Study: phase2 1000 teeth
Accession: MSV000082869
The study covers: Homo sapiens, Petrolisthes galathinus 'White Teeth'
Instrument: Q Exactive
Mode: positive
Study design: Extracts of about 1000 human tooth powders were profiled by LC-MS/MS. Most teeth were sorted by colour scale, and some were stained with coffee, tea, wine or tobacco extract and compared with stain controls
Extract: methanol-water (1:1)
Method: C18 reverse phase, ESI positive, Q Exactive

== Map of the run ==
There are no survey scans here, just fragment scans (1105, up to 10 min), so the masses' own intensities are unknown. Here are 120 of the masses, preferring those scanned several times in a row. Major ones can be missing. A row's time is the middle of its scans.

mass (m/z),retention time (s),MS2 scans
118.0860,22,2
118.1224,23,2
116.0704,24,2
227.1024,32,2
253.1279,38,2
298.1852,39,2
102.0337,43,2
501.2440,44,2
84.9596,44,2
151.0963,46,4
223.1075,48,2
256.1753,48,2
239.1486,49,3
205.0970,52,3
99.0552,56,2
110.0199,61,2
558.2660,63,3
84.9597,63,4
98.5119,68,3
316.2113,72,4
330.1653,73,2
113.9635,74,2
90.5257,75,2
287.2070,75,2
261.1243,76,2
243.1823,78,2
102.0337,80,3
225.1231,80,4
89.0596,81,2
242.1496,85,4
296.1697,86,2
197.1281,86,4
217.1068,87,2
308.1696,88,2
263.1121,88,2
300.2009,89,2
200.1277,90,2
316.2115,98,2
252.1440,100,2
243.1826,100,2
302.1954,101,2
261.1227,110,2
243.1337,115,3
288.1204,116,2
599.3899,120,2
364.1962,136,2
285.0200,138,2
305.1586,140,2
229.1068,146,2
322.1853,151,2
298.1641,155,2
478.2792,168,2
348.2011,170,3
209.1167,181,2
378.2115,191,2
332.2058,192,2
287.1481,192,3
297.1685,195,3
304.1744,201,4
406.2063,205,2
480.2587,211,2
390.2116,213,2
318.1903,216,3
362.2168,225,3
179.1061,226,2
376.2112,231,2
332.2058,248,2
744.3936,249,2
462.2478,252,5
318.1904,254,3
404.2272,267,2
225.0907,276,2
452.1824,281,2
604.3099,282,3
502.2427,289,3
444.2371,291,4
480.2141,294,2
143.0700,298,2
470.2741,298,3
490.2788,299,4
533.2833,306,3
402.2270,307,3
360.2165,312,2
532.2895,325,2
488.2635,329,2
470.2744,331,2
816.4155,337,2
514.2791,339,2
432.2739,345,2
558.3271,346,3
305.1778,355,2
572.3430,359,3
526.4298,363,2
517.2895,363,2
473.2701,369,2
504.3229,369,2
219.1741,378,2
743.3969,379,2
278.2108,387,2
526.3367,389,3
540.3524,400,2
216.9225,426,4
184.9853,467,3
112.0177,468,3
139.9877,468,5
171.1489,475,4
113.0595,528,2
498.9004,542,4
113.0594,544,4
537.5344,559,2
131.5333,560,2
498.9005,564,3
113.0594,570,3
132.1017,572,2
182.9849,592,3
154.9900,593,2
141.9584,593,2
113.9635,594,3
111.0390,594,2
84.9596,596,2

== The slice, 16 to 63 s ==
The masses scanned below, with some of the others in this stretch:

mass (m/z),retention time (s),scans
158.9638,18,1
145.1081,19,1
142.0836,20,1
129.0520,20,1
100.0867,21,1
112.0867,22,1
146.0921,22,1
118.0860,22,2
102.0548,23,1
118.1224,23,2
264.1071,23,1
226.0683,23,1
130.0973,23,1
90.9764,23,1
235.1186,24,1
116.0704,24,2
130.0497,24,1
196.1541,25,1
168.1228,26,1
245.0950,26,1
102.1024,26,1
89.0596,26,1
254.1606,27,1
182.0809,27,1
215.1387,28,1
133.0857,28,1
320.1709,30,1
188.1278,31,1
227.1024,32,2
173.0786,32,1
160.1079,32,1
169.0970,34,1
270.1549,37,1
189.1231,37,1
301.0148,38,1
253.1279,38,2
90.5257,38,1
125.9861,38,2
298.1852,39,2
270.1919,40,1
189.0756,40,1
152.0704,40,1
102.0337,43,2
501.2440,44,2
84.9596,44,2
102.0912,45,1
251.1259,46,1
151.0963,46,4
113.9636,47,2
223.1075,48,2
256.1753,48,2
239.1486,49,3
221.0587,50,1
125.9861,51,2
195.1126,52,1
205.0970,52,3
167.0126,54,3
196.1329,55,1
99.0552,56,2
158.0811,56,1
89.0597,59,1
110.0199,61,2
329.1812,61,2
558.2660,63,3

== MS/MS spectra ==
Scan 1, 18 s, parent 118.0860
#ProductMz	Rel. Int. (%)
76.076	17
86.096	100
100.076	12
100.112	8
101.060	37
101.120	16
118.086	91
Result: Ion formula C5H12NO2+; adduct and structure open.

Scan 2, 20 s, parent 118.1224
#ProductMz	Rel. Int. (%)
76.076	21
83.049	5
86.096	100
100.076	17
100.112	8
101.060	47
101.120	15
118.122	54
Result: Ion C6H16NO+, likely [M+H]+ of C6H15NO; structure open.
Assigned peaks:
  m/z 76.076 C3H10NO+
  m/z 86.096 C5H12N+
  m/z 100.112 C6H14N+
  m/z 118.122 C6H16NO+ precursor
Candidates for C6H15NO [M+H]+, with the chance of each:
  23% N,N-diethylethanamine oxide, CC[N+]([O-])(CC)CC
  6% N-propylpropan-1-amine oxide, CCC[NH+]([O-])CCC
  71% none of these

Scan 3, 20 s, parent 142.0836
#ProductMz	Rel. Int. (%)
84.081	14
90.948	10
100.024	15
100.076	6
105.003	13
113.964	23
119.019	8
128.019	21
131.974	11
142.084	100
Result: Best ion formula, uncertain: C5H13NNaO2+. This ion alone may not settle the call.

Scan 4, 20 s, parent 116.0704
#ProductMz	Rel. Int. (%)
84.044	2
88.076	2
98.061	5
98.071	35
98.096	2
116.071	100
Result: Ion formula C5H10NO2+; adduct and structure open.

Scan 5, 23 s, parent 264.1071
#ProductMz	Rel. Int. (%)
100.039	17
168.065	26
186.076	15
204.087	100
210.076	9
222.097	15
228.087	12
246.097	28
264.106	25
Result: Ion formula C10H18NO7+; adduct and structure open.
Assigned peaks:
  m/z 100.039 C4H6NO2+
  m/z 168.065 C8H10NO3+
  m/z 186.076 C8H12NO4+
  m/z 204.087 C8H14NO5+
  m/z 210.076 C10H12NO4+
  m/z 222.097 C8H16NO6+
  m/z 228.087 C10H14NO5+
  m/z 246.097 C10H16NO6+
  m/z 264.106 C10H18NO7+ precursor

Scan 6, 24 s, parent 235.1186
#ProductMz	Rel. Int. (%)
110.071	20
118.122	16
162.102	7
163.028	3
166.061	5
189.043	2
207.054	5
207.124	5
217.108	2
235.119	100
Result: [M+H]+ of C11H14N4O2: Cyclo(his-pro), O=C1C(Cc2cnc[nH]2)N=C(O)C2CCCN12. Class: Carboxylic acids and derivatives.
Assigned peaks:
  m/z 110.071 C5H8N3+ histidine immonium
  m/z 162.102 C9H12N3+
  m/z 166.061 C7H8N3O2+
  m/z 207.124 C10H15N4O+
  m/z 217.108 C11H13N4O+
  m/z 235.119 C11H15N4O2+ precursor
Candidates for C11H14N4O2 [M+H]+, with the chance of each:
  95% Cyclo(his-pro), O=C1C(Cc2cnc[nH]2)N=C(O)C2CCCN12
  5% none of these

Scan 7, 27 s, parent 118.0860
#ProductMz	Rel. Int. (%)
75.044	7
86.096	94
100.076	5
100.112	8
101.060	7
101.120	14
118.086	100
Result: Ion formula C5H12NO2+; adduct and structure open.

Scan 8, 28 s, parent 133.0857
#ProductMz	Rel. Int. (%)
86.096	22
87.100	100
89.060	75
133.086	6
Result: Low-mass fragments fit 89.060 C4H9O2+.

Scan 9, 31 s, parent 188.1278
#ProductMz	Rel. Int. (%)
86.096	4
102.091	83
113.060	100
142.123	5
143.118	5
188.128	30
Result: Ion formula C9H18NO3+; adduct and structure open.
Assigned peaks:
  m/z 86.096 C5H12N+
  m/z 102.091 C5H12NO+
  m/z 113.060 C6H9O2+
  m/z 142.123 C8H16NO+
  m/z 188.128 C9H18NO3+ precursor
Candidates for C9H17NO3 [M+H]+, with the chance of each:
  23% 2-(3-hydroxypropylamino)ethyl 2-methylprop-2-enoate, C=C(C)C(=O)OCCNCCCO
  77% none of these

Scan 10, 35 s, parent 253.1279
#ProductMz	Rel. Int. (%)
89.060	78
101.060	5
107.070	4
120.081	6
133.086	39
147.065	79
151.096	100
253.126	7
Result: Ion C10H21O7+, likely [M+H]+ of C10H20O7; structure open.
Assigned peaks:
  m/z 89.060 C4H9O2+
  m/z 101.060 C5H9O2+
  m/z 107.070 C4H11O3+
  m/z 133.086 C6H13O3+
  m/z 147.065 C6H11O4+
  m/z 151.096 C6H15O4+
  m/z 253.126 C10H21O7+ precursor

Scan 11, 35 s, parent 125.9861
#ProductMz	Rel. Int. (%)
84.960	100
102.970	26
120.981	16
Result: Probably not a sample metabolite as such: calcium adduct ion, CaC3H4NO2+.

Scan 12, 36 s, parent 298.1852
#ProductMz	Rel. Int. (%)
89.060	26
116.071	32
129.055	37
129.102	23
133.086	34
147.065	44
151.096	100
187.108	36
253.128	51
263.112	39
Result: Tentative formulas, best first: C12H28NO7+, score 0.16. Mass differences fit C2H7N to 253.128. Low-mass fragments fit 129.102 C6H13N2O+, 116.071 C5H10NO2+, 89.060 C4H9O2+.

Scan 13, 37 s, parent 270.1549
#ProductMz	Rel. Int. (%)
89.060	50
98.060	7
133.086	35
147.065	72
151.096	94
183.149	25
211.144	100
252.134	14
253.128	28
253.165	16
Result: Appears at about the same time as scan 10, and the two masses fit one molecule, C10H20O7, as [M+H]+ there and [M+NH4]+ here. So this ion is probably C10H24NO7+.
Assigned peaks:
  m/z 89.060 C4H9O2+
  m/z 133.086 C6H13O3+
  m/z 147.065 C6H11O4+
  m/z 151.096 C6H15O4+
  m/z 253.128 C10H21O7+

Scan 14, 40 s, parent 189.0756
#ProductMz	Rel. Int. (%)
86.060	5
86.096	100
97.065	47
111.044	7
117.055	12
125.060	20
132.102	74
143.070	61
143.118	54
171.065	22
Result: Mass differences fit H2O to 171.065, CH2O2 to 143.070, CH2O2 + H2O to 125.060. Low-mass fragments fit 143.070 C7H11O3+, 125.060 C7H9O2+, 117.055 C5H9O3+, 111.044 C6H7O2+, 97.065 C6H9O+, 86.060 C4H8NO+.

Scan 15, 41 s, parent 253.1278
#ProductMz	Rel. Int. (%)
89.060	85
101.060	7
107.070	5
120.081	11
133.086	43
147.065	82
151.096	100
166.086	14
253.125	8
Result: Tentative formulas, best first: C10H21O7+, score 0.76. Top candidate: [M+H]+ of C10H20O7. Assuming C10H21O7+: peaks explained: 151.096 C6H15O4+, 147.065 C6H11O4+, 133.086 C6H13O3+, 107.070 C4H11O3+, 101.060 C5H9O2+, 89.060 C4H9O2+.

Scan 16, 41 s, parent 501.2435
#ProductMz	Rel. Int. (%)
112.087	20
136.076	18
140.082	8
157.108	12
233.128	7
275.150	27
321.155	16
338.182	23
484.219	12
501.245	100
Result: Likely Arg-Tyr-Tyr, NC(N)=NCCCC(N)C(=O)NC(Cc1ccc(O)cc1)C(=O)NC(Cc1ccc(O)cc1)C(=O)O or a close isomer (C24H32N6O6, [M+H]+). Class: Polypeptides.
Assigned peaks:
  m/z 112.087 C5H10N3+
  m/z 136.076 C8H10NO+
  m/z 140.082 C6H10N3O+
  m/z 157.108 C6H13N4O+
  m/z 233.128 C13H17N2O2+
  m/z 321.155 C15H21N4O4+
  m/z 338.182 C15H24N5O4+
  m/z 484.219 C24H30N5O6+
  m/z 501.245 C24H33N6O6+ precursor

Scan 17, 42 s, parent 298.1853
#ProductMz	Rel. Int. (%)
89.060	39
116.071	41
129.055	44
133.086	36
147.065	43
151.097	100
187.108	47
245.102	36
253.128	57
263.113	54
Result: Best ion formula, uncertain: C12H28NO7+. This ion alone may not settle the call.
Assigned peaks:
  m/z 89.060 C4H9O2+
  m/z 116.071 C5H10NO2+
  m/z 129.055 C6H9O3+
  m/z 133.086 C6H13O3+
  m/z 147.065 C6H11O4+
  m/z 151.097 C6H15O4+
  m/z 253.128 C10H21O7+

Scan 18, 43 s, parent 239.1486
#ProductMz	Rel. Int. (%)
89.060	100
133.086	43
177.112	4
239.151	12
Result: Ion formula C10H23O6+; adduct and structure open. Class: Organooxygen compounds.
Assigned peaks:
  m/z 89.060 C4H9O2+
  m/z 133.086 C6H13O3+
  m/z 177.112 C8H17O4+
  m/z 239.151 C10H23O6+ precursor

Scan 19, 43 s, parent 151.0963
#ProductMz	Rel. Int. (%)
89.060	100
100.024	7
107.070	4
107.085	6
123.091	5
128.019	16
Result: Likely Triethylene glycol, OCCOCCOCCO (C6H14O4, [M+H]+). Class: Organooxygen compounds.
Assigned peaks:
  m/z 89.060 C4H9O2+ (*CCOCCO)
  m/z 107.070 C4H11O3+
Candidates for C6H14O4 [M+H]+, with the chance of each:
  79% Triethylene glycol, OCCOCCOCCO
  21% none of these

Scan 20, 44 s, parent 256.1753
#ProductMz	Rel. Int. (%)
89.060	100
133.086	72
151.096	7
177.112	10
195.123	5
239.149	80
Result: [M+NH4]+ of C10H22O6: pentaethylene glycol, OCCOCCOCCOCCOCCO. Class: Organooxygen compounds.
Assigned peaks:
  m/z 89.060 C4H9O2+ (*CCOCCO)
  m/z 133.086 C6H13O3+ (*CCOCCOCCO)
  m/z 151.096 C6H15O4+ (*OCCOCCOCCO)
  m/z 177.112 C8H17O4+ (*CCOCCOCCOCCO)
  m/z 195.123 C8H19O5+ (*OCCOCCOCCOCCO)
  m/z 239.149 C10H23O6+
Candidates for C10H22O6 [M+NH4]+, with the chance of each:
  91% pentaethylene glycol, OCCOCCOCCOCCOCCO
  9% none of these

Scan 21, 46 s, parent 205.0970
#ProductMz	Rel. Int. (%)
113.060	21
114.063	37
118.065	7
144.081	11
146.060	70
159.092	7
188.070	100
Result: Neutral formula C11H12N2O2 ([M+H]+); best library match Tryptophan, SMILES NC(Cc1c[nH]c2ccccc12)C(=O)O. Ambiguous: O=C(O)CNCc1c[nH]c2ccccc12 fits too. (Organoheterocyclic compounds > Indoles and derivatives).
Assigned peaks:
  m/z 118.065 C8H8N+
  m/z 144.081 C10H10N+
  m/z 146.060 C9H8NO+
  m/z 159.092 C10H11N2+
  m/z 188.070 C11H10NO2+

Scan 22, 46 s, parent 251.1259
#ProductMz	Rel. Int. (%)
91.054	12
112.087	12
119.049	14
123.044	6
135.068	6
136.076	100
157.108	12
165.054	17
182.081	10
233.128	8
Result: Low-mass fragments fit 112.087 C5H10N3+, 91.054 C7H7+.

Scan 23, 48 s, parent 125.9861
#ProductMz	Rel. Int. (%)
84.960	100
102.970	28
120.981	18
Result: Probably not a sample metabolite as such: calcium adduct ion, CaC3H4NO2+.

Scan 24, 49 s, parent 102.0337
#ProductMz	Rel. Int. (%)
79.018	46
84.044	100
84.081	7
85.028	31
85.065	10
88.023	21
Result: Unknown.

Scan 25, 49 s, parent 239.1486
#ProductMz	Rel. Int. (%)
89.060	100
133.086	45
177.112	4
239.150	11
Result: Elutes with scan 20, and together they fit one molecule, C10H22O6, as [M+NH4]+ there and [M+H]+ here. That would make the ion C10H23O6+.
Assigned peaks:
  m/z 89.060 C4H9O2+
  m/z 133.086 C6H13O3+
  m/z 177.112 C8H17O4+
  m/z 239.150 C10H23O6+ precursor

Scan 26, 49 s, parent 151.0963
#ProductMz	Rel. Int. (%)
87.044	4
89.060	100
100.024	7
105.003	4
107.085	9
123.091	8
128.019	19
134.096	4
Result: Tentative formulas, best first: C6H15O4+, score 0.60. Top candidate: [M+H]+ of C6H14O4. Assuming C6H15O4+: assigned product ions: 89.060 C4H9O2+, 87.044 C4H7O2+.

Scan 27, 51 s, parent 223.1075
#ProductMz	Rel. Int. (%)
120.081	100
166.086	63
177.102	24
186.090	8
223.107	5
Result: Glycyl-L-phenylalanine, C11H14N2O3, [M+H]+, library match (level 2). SMILES NCC(=O)NC(Cc1ccccc1)C(=O)O A positional isomer or stereoisomer could give the same spectrum. Belongs to Organic acids and derivatives > Carboxylic acids and derivatives.
Assigned peaks:
  m/z 120.081 C8H10N+ phenylalanine immonium
  m/z 166.086 C9H12NO2+ (*NC(Cc1ccccc1)C(=O)O)
  m/z 177.102 C10H13N2O+
  m/z 223.107 C11H15N2O3+ precursor

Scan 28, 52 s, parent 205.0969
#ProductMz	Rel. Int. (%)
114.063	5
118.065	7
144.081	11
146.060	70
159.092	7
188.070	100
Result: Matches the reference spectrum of Tryptophan. Formula C11H12N2O2, ion [M+H]+, structure NC(Cc1c[nH]c2ccccc12)C(=O)O. Alternative with the same formula: O=C(O)CNCc1c[nH]c2ccccc12. Class: Indoles and derivatives.
Assigned peaks:
  m/z 118.065 C8H8N+
  m/z 144.081 C10H10N+
  m/z 146.060 C9H8NO+
  m/z 159.092 C10H11N2+
  m/z 188.070 C11H10NO2+

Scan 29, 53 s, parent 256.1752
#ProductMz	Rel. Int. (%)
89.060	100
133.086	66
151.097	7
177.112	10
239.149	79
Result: [M+NH4]+ of C10H22O6: pentaethylene glycol, OCCOCCOCCOCCOCCO. Class: Organooxygen compounds.
Assigned peaks:
  m/z 89.060 C4H9O2+ (*CCOCCO)
  m/z 133.086 C6H13O3+ (*CCOCCOCCO)
  m/z 151.097 C6H15O4+ (*OCCOCCOCCO)
  m/z 177.112 C8H17O4+ (*CCOCCOCCOCCO)
  m/z 239.149 C10H23O6+
Candidates for C10H22O6 [M+NH4]+, with the chance of each:
  91% pentaethylene glycol, OCCOCCOCCOCCOCCO
  9% none of these

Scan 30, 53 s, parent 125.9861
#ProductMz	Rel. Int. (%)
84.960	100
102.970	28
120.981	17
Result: Probably not a sample metabolite as such: calcium adduct ion, CaC3H4NO2+.

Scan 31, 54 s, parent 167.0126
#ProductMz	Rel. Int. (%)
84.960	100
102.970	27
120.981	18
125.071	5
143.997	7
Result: Reads as inorganic or metal-containing ion.

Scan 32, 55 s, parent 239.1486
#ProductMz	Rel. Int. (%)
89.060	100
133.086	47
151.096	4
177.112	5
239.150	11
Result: Elutes with scan 20, and the two masses fit one molecule, C10H22O6, as [M+NH4]+ there and [M+H]+ here. So this ion is probably C10H23O6+.
Assigned peaks:
  m/z 89.060 C4H9O2+
  m/z 133.086 C6H13O3+
  m/z 151.096 C6H15O4+
  m/z 177.112 C8H17O4+
  m/z 239.150 C10H23O6+ precursor

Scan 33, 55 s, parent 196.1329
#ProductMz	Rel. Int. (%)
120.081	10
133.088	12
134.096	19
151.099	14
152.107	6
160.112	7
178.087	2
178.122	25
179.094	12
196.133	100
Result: Putatively 2,2'-[(4-Methylphenyl)imino]diethanol (C11H17NO2, [M+H]+): Cc1ccc(N(CCO)CCO)cc1 No standard was run, so an isomer is possible.
Assigned peaks:
  m/z 120.081 C8H10N+
  m/z 134.096 C9H12N+
  m/z 151.099 C9H13NO+•
  m/z 152.107 C9H14NO+
  m/z 160.112 C11H14N+
  m/z 178.122 C11H16NO+
  m/z 196.133 C11H18NO2+ precursor

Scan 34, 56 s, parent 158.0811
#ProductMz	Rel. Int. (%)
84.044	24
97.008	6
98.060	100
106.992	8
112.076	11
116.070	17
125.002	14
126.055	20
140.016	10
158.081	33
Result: Ion formula C7H12NO3+; adduct and structure open.
Assigned peaks:
  m/z 84.044 C4H6NO+
  m/z 98.060 C5H8NO+
  m/z 112.076 C6H10NO+
  m/z 116.070 C5H10NO2+
  m/z 126.055 C6H8NO2+
  m/z 158.081 C7H12NO3+ precursor

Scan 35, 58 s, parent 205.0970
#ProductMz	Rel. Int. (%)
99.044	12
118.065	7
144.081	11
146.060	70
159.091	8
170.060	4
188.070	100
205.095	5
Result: Putatively Tryptophan (C11H12N2O2, [M+H]+): NC(Cc1c[nH]c2ccccc12)C(=O)O Could also be O=C(O)CNCc1c[nH]c2ccccc12. (Organoheterocyclic compounds / Indoles and derivatives).
Assigned peaks:
  m/z 118.065 C8H8N+
  m/z 144.081 C10H10N+
  m/z 146.060 C9H8NO+
  m/z 159.091 C10H11N2+
  m/z 170.060 C11H8NO+
  m/z 188.070 C11H10NO2+
  m/z 205.095 C11H13N2O2+ precursor

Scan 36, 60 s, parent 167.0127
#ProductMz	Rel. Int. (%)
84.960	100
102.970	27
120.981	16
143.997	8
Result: Reads as inorganic or metal-containing ion.

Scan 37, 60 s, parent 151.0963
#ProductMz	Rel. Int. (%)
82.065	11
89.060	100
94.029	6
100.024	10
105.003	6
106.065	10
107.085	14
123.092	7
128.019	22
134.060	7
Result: Low-mass fragments fit 123.092 C7H11N2+, 106.065 C7H8N+, 89.060 C4H9O2+, 82.065 C5H8N+.

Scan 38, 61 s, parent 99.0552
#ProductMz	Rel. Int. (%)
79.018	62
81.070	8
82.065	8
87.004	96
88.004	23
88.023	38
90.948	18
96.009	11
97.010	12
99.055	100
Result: Ion formula C4H7N2O+; adduct and structure open. A better scan would help confirm this. Some main peaks are unassigned, so the spectrum may be mixed.

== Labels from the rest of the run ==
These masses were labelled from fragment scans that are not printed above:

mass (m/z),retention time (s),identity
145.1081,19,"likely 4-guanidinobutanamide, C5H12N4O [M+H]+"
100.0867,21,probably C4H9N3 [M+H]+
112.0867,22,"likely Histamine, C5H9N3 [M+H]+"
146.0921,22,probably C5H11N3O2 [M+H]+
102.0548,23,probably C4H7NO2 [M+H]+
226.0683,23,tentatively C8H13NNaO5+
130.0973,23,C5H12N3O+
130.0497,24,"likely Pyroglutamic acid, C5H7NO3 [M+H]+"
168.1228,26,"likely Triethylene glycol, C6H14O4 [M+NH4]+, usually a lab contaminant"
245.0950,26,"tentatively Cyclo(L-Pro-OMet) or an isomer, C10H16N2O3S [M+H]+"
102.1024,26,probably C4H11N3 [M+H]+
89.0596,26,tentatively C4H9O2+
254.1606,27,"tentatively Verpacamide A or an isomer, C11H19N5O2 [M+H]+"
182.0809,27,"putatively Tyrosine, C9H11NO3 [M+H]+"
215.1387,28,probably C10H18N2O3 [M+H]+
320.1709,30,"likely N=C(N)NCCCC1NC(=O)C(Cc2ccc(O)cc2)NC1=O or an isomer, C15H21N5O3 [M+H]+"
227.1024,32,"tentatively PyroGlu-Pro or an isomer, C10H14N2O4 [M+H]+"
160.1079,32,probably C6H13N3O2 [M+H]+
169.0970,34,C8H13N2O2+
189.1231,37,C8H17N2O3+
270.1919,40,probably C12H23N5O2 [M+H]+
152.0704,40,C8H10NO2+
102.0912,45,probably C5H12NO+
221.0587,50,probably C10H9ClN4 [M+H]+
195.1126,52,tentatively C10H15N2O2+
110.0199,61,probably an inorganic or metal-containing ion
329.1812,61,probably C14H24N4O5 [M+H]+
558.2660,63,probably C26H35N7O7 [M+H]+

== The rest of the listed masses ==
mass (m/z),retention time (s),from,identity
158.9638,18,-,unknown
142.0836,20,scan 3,tentatively C5H13NNaO2+
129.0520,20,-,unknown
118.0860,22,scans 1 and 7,probably C5H12NO2+
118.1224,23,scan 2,probably C6H15NO [M+H]+
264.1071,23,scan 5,C10H18NO7+
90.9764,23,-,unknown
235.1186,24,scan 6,"Cyclo(his-pro), C11H14N4O2 [M+H]+"
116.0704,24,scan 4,probably C5H10NO2+
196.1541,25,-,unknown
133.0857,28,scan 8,unknown
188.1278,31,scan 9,C9H18NO3+
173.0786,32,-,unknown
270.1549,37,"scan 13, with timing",probably [M+NH4]+ of the molecule that gives 253.1279 (C10H20O7)
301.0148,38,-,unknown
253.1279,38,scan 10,probably C10H20O7 [M+H]+
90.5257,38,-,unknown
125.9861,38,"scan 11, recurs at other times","probably a calcium adduct ion (perhaps background, or a peak's tail)"
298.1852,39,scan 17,tentatively C12H28NO7+
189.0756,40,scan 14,unknown
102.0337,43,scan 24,unknown
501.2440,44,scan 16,"likely Arg-Tyr-Tyr or an isomer, C24H32N6O6 [M+H]+"
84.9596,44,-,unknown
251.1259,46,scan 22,unknown
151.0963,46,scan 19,"likely Triethylene glycol, C6H14O4 [M+H]+, usually a lab contaminant"
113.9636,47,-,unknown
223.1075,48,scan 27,"putatively Glycyl-L-phenylalanine, C11H14N2O3 [M+H]+"
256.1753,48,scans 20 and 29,"pentaethylene glycol, C10H22O6 [M+NH4]+, usually a lab contaminant"
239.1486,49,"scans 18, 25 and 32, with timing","probably [M+H]+ of the molecule that gives 256.1753 (pentaethylene glycol), usually a lab contaminant"
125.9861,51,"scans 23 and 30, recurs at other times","probably a calcium adduct ion (perhaps background, or a peak's tail)"
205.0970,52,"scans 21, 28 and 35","putatively Tryptophan or an isomer, C11H12N2O2 [M+H]+"
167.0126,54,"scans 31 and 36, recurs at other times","probably an inorganic or metal-containing ion (perhaps background, or a peak's tail)"
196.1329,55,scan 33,"putatively 2,2'-[(4-Methylphenyl)imino]diethanol, C11H17NO2 [M+H]+, usually a lab contaminant"
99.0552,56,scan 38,probably C4H7N2O+ (the spectrum may be mixed)
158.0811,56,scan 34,C7H12NO3+
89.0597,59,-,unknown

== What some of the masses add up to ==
- At 38 s, 2 masses probably come from one molecule, C10H20O7: 253.1279 [M+H]+ and 270.1549 [M+NH4]+.
- At 48 s, 2 masses probably come from one molecule, pentaethylene glycol (C10H22O6), usually a lab contaminant: 256.1753 [M+NH4]+ and 239.1486 [M+H]+.